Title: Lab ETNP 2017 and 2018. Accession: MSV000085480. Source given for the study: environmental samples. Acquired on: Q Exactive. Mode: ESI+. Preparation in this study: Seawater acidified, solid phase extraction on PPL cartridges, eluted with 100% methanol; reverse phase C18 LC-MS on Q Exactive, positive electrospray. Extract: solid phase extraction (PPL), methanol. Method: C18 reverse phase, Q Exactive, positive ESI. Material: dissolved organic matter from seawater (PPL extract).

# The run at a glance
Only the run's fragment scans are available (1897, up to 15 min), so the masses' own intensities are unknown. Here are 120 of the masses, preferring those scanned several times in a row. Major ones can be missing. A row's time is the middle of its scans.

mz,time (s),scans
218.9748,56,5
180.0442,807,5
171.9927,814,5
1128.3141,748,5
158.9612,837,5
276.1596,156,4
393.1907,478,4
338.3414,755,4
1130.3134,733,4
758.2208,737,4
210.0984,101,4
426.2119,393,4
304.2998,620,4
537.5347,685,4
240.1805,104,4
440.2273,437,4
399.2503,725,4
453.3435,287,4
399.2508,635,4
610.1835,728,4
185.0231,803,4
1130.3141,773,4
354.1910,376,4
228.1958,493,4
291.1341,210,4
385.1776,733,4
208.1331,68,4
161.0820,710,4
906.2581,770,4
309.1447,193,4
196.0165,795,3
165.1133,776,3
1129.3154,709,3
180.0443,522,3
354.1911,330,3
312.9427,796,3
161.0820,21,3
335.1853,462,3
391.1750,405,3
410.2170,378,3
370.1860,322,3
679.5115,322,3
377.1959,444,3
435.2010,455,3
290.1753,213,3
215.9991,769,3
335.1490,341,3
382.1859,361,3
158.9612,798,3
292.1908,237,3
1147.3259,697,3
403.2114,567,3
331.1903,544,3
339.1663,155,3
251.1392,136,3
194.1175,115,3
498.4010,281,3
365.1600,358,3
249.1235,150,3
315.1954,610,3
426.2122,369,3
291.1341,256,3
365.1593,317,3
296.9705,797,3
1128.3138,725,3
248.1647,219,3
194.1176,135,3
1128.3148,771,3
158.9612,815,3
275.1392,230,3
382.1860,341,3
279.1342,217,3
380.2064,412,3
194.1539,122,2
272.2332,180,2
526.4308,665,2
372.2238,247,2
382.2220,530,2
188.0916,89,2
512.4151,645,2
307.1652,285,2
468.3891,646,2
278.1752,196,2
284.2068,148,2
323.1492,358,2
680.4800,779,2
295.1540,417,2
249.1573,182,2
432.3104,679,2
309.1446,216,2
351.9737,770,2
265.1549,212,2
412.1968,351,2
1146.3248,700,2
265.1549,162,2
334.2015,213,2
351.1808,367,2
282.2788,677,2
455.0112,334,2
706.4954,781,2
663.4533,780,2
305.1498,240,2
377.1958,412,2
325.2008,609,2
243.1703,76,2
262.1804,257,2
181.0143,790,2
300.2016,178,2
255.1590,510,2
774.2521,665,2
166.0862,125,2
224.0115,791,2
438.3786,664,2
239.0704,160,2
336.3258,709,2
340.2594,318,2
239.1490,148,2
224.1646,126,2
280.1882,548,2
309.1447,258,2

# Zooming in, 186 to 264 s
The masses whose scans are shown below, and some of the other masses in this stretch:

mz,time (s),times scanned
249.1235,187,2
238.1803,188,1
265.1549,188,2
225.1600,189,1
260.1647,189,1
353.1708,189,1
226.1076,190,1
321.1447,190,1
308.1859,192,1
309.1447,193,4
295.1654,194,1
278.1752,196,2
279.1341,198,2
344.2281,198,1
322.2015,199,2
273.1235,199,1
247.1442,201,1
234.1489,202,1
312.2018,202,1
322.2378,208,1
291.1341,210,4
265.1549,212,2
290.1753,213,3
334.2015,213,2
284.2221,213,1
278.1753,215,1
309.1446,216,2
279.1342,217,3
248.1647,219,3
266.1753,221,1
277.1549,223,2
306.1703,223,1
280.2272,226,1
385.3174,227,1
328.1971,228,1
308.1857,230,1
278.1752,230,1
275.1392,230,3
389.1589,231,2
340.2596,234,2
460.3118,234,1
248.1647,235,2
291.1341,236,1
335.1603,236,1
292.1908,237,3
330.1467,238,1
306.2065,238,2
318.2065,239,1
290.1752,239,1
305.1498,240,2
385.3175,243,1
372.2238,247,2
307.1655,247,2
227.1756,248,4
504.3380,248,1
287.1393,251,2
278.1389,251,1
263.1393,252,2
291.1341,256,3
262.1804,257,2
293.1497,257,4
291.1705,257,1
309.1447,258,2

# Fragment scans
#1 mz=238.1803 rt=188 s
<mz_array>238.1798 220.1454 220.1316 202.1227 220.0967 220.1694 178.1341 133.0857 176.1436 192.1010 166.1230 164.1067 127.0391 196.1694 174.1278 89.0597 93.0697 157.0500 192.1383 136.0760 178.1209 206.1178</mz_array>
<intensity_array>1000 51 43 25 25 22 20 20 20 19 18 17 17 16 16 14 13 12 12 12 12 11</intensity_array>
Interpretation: Tentative composition C14H24NO2+. (p = 0.85).
Peak formulas, by exact mass: 238.1798 precursor; 220.1694 C14H22NO+; 220.1454 C14H20O2+•; 196.1694 C12H22NO+; 192.1383 C12H18NO+; 176.1436 C12H18N+; 174.1278 C12H16N+; 166.1230 C10H16NO+; 164.1067 C10H14NO+; 136.0760 C8H10NO+; 93.0697 C7H9+
Candidates for C14H23NO2 [M+H]+, with the chance of each: Piroctone, Cc1cc(CC(C)CC(C)(C)C)n(O)c(=O)c1: 0.09; CCC(CO)NC(C)=C1C(=O)CC2C1C2(C)C: 0.03; something else: 0.88

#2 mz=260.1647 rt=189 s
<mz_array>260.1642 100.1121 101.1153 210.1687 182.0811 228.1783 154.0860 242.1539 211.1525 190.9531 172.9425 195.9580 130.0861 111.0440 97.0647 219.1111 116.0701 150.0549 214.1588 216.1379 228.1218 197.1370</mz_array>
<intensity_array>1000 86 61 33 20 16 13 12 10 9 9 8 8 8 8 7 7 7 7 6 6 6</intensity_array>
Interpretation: Composition C16H22NO2+; not identified further. Another ion of the same compound would help confirm this.

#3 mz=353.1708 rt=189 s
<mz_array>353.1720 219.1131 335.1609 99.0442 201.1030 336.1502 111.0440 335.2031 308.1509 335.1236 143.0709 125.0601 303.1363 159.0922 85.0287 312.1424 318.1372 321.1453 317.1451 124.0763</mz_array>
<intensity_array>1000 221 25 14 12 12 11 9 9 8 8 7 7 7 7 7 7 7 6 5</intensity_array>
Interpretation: Likely formula C17H24N2O6 ([M+H]+, ion C17H25N2O6+). (p = 0.80).
Peak formulas, by exact mass: 353.1720 precursor; 335.1609 C17H23N2O5+; 219.1131 C12H15N2O2+; 201.1030 C12H13N2O+; 111.0440 C6H7O2+; 99.0442 C5H7O2+

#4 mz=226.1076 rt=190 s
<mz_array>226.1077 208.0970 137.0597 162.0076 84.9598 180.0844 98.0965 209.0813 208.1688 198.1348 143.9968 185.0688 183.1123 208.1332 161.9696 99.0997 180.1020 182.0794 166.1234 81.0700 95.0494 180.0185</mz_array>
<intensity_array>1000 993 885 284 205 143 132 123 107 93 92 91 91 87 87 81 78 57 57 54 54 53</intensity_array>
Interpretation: Likely formula C11H15NO4 ([M+H]+, ion C11H16NO4+). (p = 0.84).
Peak formulas, by exact mass: 226.1077 precursor; 209.0813 C11H13O4+; 208.0970 C11H14NO3+; 180.1020 C10H14NO2+; 137.0597 C8H9O2+; 98.0965 C6H12N+; 95.0494 C6H7O+; 81.0700 C6H9+

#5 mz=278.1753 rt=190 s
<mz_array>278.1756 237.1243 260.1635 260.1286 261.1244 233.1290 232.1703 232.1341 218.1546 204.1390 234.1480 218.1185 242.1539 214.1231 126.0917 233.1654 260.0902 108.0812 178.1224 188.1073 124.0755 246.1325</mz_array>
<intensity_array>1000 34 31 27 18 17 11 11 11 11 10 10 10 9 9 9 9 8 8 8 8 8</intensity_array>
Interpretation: Likely formula C16H23NO3 ([M+H]+, ion C16H24NO3+). (p = 0.85).
Peak formulas, by exact mass: 278.1756 precursor; 242.1539 C16H20NO+; 234.1480 C14H20NO2+; 232.1703 C15H22NO+; 232.1341 C14H18NO2+; 218.1546 C14H20NO+; 218.1185 C13H16NO2+; 214.1231 C14H16NO+; 204.1390 C13H18NO+; 188.1073 C12H14NO+; 178.1224 C11H16NO+; 126.0917 C7H12NO+; 124.0755 C7H10NO+; 108.0812 C7H10N+

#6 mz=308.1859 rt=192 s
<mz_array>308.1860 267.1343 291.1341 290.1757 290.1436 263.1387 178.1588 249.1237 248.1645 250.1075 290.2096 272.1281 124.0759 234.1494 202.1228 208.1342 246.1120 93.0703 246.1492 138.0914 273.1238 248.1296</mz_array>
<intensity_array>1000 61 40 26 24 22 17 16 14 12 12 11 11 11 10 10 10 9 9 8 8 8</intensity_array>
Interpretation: Composition C17H26NO4+; not identified further. This scan alone may not settle the call.

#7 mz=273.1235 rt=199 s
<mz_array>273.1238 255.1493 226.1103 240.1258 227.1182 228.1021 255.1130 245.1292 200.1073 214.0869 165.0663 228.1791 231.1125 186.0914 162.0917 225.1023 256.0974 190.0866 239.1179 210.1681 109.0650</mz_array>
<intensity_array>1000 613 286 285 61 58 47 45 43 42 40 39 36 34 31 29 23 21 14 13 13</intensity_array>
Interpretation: Composition C15H17N2O3+; not identified further.

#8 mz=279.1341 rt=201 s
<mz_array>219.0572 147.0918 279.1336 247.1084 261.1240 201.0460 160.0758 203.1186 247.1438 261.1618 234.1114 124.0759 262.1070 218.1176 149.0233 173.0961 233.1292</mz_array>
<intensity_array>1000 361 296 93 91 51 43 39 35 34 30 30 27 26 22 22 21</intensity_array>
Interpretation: Composition C14H19N2O4+; not identified further. This scan alone may not settle the call.

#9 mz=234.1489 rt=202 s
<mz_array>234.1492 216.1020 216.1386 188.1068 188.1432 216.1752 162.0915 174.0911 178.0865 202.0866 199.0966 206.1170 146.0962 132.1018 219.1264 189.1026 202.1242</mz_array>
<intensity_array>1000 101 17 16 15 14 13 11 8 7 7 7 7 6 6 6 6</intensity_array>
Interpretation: Composition C14H20NO2+; not identified further.

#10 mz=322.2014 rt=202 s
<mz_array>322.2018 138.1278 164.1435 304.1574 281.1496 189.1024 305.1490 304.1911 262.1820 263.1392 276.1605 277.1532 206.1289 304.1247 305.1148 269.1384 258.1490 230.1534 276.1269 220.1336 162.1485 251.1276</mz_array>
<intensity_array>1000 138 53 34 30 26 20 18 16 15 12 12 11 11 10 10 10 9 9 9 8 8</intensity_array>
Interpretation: Tentative composition C18H28NO4+. This scan alone may not settle the call. (p = 0.80).
Peak formulas, by exact mass: 322.2018 precursor; 304.1911 C18H26NO3+; 276.1605 C16H22NO3+; 258.1490 C16H20NO2+; 251.1276 C14H19O4+; 230.1534 C15H20NO+; 220.1336 C13H18NO2+; 164.1435 C11H18N+; 162.1485 C8H20NO2+; 138.1278 C9H16N+

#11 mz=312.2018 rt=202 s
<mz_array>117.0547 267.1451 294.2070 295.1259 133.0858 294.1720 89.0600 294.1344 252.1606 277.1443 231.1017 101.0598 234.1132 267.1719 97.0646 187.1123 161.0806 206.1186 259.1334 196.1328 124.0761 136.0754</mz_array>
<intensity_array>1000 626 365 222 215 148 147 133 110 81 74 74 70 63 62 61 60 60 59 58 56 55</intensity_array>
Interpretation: Composition C13H30NO7+; not identified further. This scan alone may not settle the call.

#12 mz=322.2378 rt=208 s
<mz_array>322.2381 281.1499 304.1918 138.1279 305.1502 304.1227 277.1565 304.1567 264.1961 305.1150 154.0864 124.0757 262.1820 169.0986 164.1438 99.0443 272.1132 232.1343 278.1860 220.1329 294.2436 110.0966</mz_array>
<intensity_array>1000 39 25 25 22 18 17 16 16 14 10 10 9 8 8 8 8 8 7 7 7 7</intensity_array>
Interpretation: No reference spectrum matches. Formula: undetermined. Neutral losses: CO to 294.2436. Fragments with one fitting formula: 164.1438 C11H18N+, 154.0864 C8H12NO2+, 138.1279 C9H16N+, 124.0757 C7H10NO+, 110.0966 C7H12N+, 99.0443 C5H7O2+.

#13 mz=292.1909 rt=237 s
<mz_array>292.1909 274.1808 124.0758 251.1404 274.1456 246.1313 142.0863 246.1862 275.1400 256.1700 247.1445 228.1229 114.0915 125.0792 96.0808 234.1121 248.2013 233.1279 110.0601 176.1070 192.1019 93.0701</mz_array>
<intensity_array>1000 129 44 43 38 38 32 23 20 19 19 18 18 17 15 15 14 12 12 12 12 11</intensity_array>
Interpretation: Composition C17H26NO3+; not identified further. (p = 0.99).
Peak formulas, by exact mass: 292.1909 precursor; 274.1808 C17H24NO2+; 256.1700 C17H22NO+; 248.2013 C16H26NO+; 246.1862 C16H24NO+; 234.1121 C13H16NO3+; 192.1019 C11H14NO2+; 176.1070 C11H14NO+; 142.0863 C7H12NO2+; 124.0758 C7H10NO+; 114.0915 C6H12NO+; 110.0601 C6H8NO+; 96.0808 C6H10N+; 93.0701 C7H9+

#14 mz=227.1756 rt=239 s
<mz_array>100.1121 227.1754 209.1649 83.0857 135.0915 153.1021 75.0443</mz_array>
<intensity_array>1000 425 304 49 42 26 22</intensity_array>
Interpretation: Composition C12H23N2O2+; not identified further. (p = 1.00).
Peak formulas, by exact mass: 227.1754 precursor; 209.1649 C12H21N2O+; 100.1121 C6H14N+; 83.0857 C6H11+

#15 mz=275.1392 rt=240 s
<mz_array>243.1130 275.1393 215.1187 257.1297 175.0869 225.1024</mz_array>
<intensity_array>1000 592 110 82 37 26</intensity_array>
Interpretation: Composition C15H19N2O3+; not identified further. (p = 0.99).
Peak formulas, by exact mass: 275.1393 precursor; 243.1130 C14H15N2O2+; 215.1187 C13H15N2O+

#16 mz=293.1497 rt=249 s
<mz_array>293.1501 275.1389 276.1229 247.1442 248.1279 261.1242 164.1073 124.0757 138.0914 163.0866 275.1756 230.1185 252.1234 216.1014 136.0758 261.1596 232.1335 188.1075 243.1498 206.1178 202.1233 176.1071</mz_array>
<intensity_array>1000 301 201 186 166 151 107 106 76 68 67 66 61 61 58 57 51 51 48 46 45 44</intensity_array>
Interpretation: Likely formula C15H20N2O4 ([M+H]+, ion C15H21N2O4+). (p = 0.72).
Peak formulas, by exact mass: 293.1501 precursor; 276.1229 C15H18NO4+; 275.1389 C15H19N2O3+; 261.1242 C14H17N2O3+; 252.1234 C13H18NO4+; 248.1279 C14H18NO3+; 247.1442 C14H19N2O2+; 232.1335 C14H18NO2+; 230.1185 C14H16NO2+; 216.1014 C13H14NO2+; 206.1178 C12H16NO2+; 202.1233 C13H16NO+; 188.1075 C12H14NO+; 176.1071 C11H14NO+; 164.1073 C10H14NO+; 163.0866 C9H11N2O+; 138.0914 C8H12NO+; 136.0758 C8H10NO+; 124.0757 C7H10NO+
Candidates for C15H20N2O4 [M+H]+, with the chance of each: Bripiodionen, CC(C)C1OC(=C2C(=O)C(CC(N)=O)N=C2O)C=CC1C: 0.17; Epiderstatin, CC1CC(C)C(O)=NC1=CC(=O)CC1CC(=O)N=C(O)C1: 0.09; something else: 0.74

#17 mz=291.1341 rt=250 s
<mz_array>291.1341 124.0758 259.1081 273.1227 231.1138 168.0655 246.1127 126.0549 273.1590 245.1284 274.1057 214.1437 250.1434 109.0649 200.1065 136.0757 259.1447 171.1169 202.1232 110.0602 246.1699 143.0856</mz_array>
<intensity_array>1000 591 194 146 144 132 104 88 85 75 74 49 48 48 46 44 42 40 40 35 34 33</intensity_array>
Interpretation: Composition C15H19N2O4+; not identified further. (p = 0.99).
Peak formulas, by exact mass: 291.1341 precursor; 273.1227 C15H17N2O3+; 259.1081 C14H15N2O3+; 246.1127 C14H16NO3+; 245.1284 C14H17N2O2+; 231.1138 C13H15N2O2+; 202.1232 C13H16NO+; 200.1065 C13H14NO+; 171.1169 C13H15+; 168.0655 C8H10NO3+; 143.0856 C11H11+; 136.0757 C8H10NO+; 126.0549 C6H8NO2+; 124.0758 C7H10NO+; 110.0602 C6H8NO+; 109.0649 C7H9O+

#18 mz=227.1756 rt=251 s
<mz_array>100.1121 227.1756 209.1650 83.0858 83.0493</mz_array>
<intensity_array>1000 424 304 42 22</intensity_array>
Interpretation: Composition C12H23N2O2+; not identified further. (p = 1.00).
Peak formulas, by exact mass: 227.1756 precursor; 209.1650 C12H21N2O+; 100.1121 C6H14N+; 83.0858 C6H11+

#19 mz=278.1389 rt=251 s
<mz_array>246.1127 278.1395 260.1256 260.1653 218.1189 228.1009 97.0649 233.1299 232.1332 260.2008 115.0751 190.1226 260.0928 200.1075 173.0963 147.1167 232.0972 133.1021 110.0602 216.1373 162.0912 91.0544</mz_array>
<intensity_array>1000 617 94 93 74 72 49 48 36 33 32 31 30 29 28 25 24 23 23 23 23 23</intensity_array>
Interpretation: Likely formula C15H19NO4 ([M+H]+, ion C15H20NO4+). (p = 0.83).
Peak formulas, by exact mass: 278.1395 precursor; 246.1127 C14H16NO3+; 97.0649 C6H9O+

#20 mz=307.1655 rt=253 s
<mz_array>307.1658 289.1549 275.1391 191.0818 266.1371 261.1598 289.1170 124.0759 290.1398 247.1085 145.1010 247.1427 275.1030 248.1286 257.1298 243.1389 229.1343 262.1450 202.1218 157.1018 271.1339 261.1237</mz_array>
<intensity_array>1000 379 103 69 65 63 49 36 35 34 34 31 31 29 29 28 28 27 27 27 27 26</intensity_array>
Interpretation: Composition C16H23N2O4+; not identified further. (p = 0.97).
Peak formulas, by exact mass: 307.1658 precursor; 290.1398 C16H20NO4+; 289.1549 C16H21N2O3+; 275.1391 C15H19N2O3+; 261.1598 C15H21N2O2+; 261.1237 C14H17N2O3+; 248.1286 C14H18NO3+; 247.1085 C13H15N2O3+; 229.1343 C14H17N2O+; 202.1218 C13H16NO+; 191.0818 C10H11N2O2+; 157.1018 C12H13+; 145.1010 C11H13+; 124.0759 C7H10NO+

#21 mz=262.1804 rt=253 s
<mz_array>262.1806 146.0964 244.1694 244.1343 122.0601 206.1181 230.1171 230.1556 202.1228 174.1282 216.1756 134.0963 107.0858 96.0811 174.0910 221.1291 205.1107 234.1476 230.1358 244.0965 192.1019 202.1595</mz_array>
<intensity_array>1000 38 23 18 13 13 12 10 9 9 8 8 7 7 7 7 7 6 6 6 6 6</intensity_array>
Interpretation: Composition C16H24NO2+; not identified further. (p = 0.99).
Peak formulas, by exact mass: 262.1806 precursor; 244.1694 C16H22NO+; 216.1756 C15H22N+; 206.1181 C12H16NO2+; 205.1107 C12H15NO2+•; 202.1595 C14H20N+; 202.1228 C13H16NO+; 192.1019 C11H14NO2+; 174.1282 C12H16N+; 174.0910 C11H12NO+; 146.0964 C10H12N+; 134.0963 C9H12N+; 122.0601 C7H8NO+; 107.0858 C8H11+; 96.0811 C6H10N+

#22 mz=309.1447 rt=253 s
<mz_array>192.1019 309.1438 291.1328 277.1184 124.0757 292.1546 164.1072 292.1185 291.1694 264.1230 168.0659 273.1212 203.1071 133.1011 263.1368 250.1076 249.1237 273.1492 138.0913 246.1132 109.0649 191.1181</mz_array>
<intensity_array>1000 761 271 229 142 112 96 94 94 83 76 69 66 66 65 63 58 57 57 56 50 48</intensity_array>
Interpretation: Tentative composition C15H21N2O5+. (p = 0.84).
Peak formulas, by exact mass: 309.1438 precursor; 292.1185 C15H18NO5+; 277.1184 C14H17N2O4+; 264.1230 C14H18NO4+; 250.1076 C13H16NO4+; 249.1237 C13H17N2O3+; 246.1132 C14H16NO3+; 203.1071 C13H15O2+; 192.1019 C11H14NO2+; 191.1181 C11H15N2O+; 168.0659 C8H10NO3+; 164.1072 C10H14NO+; 138.0913 C8H12NO+; 133.1011 C10H13+; 124.0757 C7H10NO+; 109.0649 C7H9O+

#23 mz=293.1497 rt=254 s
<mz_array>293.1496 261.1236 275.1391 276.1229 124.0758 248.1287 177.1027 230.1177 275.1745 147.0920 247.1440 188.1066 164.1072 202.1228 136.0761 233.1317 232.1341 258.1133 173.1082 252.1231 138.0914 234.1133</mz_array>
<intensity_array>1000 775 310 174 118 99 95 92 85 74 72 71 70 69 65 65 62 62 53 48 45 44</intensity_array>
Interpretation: Likely formula C15H20N2O4 ([M+H]+, ion C15H21N2O4+). (p = 0.73).
Peak formulas, by exact mass: 293.1496 precursor; 276.1229 C15H18NO4+; 275.1391 C15H19N2O3+; 261.1236 C14H17N2O3+; 258.1133 C15H16NO3+; 252.1231 C13H18NO4+; 248.1287 C14H18NO3+; 247.1440 C14H19N2O2+; 234.1133 C13H16NO3+; 232.1341 C14H18NO2+; 230.1177 C14H16NO2+; 202.1228 C13H16NO+; 188.1066 C12H14NO+; 177.1027 C10H13N2O+; 173.1082 C11H13N2+; 164.1072 C10H14NO+; 147.0920 C9H11N2+; 138.0914 C8H12NO+; 136.0761 C8H10NO+; 124.0758 C7H10NO+

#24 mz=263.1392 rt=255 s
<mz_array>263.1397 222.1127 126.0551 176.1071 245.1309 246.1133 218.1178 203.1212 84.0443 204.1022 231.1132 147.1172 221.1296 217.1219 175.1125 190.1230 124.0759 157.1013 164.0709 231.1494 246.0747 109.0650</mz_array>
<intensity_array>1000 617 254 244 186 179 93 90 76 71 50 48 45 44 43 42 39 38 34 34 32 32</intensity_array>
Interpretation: Composition C14H19N2O3+; not identified further. (p = 0.99).
Peak formulas, by exact mass: 263.1397 precursor; 246.1133 C14H16NO3+; 231.1132 C13H15N2O2+; 222.1127 C12H16NO3+; 218.1178 C13H16NO2+; 204.1022 C12H14NO2+; 190.1230 C12H16NO+; 176.1071 C11H14NO+; 175.1125 C12H15O+; 164.0709 C9H10NO2+; 157.1013 C12H13+; 147.1172 C11H15+; 126.0551 C6H8NO2+; 124.0759 C7H10NO+; 109.0650 C7H9O+; 84.0443 C4H6NO+

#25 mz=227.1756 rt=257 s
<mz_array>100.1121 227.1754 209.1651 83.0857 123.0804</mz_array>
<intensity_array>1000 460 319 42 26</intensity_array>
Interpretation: Composition C12H23N2O2+; not identified further. (p = 1.00).
Peak formulas, by exact mass: 227.1754 precursor; 209.1651 C12H21N2O+; 100.1121 C6H14N+; 83.0857 C6H11+

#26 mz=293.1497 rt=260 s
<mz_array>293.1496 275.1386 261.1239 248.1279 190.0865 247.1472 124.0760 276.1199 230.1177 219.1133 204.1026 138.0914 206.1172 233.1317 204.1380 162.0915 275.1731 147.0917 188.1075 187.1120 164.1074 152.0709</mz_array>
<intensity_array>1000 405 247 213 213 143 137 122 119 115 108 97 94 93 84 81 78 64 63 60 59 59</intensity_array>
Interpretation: Composition C15H21N2O4+; not identified further. (p = 0.95).
Peak formulas, by exact mass: 293.1496 precursor; 275.1386 C15H19N2O3+; 261.1239 C14H17N2O3+; 248.1279 C14H18NO3+; 230.1177 C14H16NO2+; 219.1133 C12H15N2O2+; 206.1172 C12H16NO2+; 204.1380 C13H18NO+; 204.1026 C12H14NO2+; 190.0865 C11H12NO2+; 188.1075 C12H14NO+; 187.1120 C13H15O+; 164.1074 C10H14NO+; 162.0915 C10H12NO+; 152.0709 C8H10NO2+; 147.0917 C9H11N2+; 138.0914 C8H12NO+; 124.0760 C7H10NO+

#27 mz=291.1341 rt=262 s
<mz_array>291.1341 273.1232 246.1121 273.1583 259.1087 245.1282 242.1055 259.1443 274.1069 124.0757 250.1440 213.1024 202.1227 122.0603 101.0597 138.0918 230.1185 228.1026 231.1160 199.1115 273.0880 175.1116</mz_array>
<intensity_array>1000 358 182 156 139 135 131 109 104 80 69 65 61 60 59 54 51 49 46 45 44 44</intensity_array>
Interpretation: Composition C15H19N2O4+; not identified further. (p = 0.99).
Peak formulas, by exact mass: 291.1341 precursor; 274.1069 C15H16NO4+; 273.1232 C15H17N2O3+; 259.1087 C14H15N2O3+; 246.1121 C14H16NO3+; 245.1282 C14H17N2O2+; 242.1055 C14H14N2O2+•; 230.1185 C14H16NO2+; 228.1026 C14H14NO2+; 213.1024 C13H13N2O+; 202.1227 C13H16NO+; 199.1115 C14H15O+; 175.1116 C12H15O+; 138.0918 C8H12NO+; 124.0757 C7H10NO+; 122.0603 C7H8NO+; 101.0597 C5H9O2+

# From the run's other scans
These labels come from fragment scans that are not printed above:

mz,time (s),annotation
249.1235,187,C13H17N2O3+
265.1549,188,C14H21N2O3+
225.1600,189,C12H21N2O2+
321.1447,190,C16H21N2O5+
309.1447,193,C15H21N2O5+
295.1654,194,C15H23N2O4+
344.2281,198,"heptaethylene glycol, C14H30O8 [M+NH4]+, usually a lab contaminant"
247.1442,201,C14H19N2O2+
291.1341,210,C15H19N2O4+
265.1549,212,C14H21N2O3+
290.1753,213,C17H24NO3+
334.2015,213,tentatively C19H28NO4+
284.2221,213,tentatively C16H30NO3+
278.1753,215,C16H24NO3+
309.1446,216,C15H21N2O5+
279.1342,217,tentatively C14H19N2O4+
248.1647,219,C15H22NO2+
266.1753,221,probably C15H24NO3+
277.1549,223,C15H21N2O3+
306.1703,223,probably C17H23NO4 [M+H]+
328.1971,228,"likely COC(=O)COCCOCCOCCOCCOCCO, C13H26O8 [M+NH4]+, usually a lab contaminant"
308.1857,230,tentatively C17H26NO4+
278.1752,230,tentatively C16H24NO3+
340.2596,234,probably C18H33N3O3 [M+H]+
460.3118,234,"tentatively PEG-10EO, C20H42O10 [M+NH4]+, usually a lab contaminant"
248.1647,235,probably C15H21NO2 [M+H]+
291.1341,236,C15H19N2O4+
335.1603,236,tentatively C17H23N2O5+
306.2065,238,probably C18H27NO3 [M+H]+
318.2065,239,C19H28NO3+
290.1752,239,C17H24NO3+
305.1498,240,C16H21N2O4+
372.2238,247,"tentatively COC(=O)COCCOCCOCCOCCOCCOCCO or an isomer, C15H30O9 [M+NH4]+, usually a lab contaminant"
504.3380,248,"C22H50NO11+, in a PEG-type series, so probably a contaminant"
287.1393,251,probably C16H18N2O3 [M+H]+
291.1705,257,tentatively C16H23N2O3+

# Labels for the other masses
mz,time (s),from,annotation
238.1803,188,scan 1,tentatively C14H24NO2+
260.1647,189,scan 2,probably C16H22NO2+
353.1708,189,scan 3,probably C17H24N2O6 [M+H]+
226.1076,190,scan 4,probably C11H15NO4 [M+H]+
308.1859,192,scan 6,probably C17H26NO4+
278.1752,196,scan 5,probably C16H23NO3 [M+H]+
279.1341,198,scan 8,probably C14H19N2O4+
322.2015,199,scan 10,tentatively C18H28NO4+
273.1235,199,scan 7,probably C15H17N2O3+
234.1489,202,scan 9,probably C14H20NO2+
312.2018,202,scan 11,probably C13H30NO7+
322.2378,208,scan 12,unassigned
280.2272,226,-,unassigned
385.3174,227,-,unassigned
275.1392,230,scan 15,C15H19N2O3+
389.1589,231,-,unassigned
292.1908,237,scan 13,C17H26NO3+
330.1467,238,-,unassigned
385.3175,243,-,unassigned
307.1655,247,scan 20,C16H23N2O4+
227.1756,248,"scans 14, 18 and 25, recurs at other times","C12H23N2O2+ (perhaps background, or a peak's tail)"
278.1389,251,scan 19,probably C15H19NO4 [M+H]+
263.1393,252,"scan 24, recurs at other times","C14H19N2O3+ (perhaps background, or a peak's tail)"
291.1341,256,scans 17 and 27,C15H19N2O4+
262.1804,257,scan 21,C16H24NO2+
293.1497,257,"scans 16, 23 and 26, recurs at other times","probably C15H20N2O4 [M+H]+ (perhaps background, or a peak's tail)"
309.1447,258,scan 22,tentatively C15H21N2O5+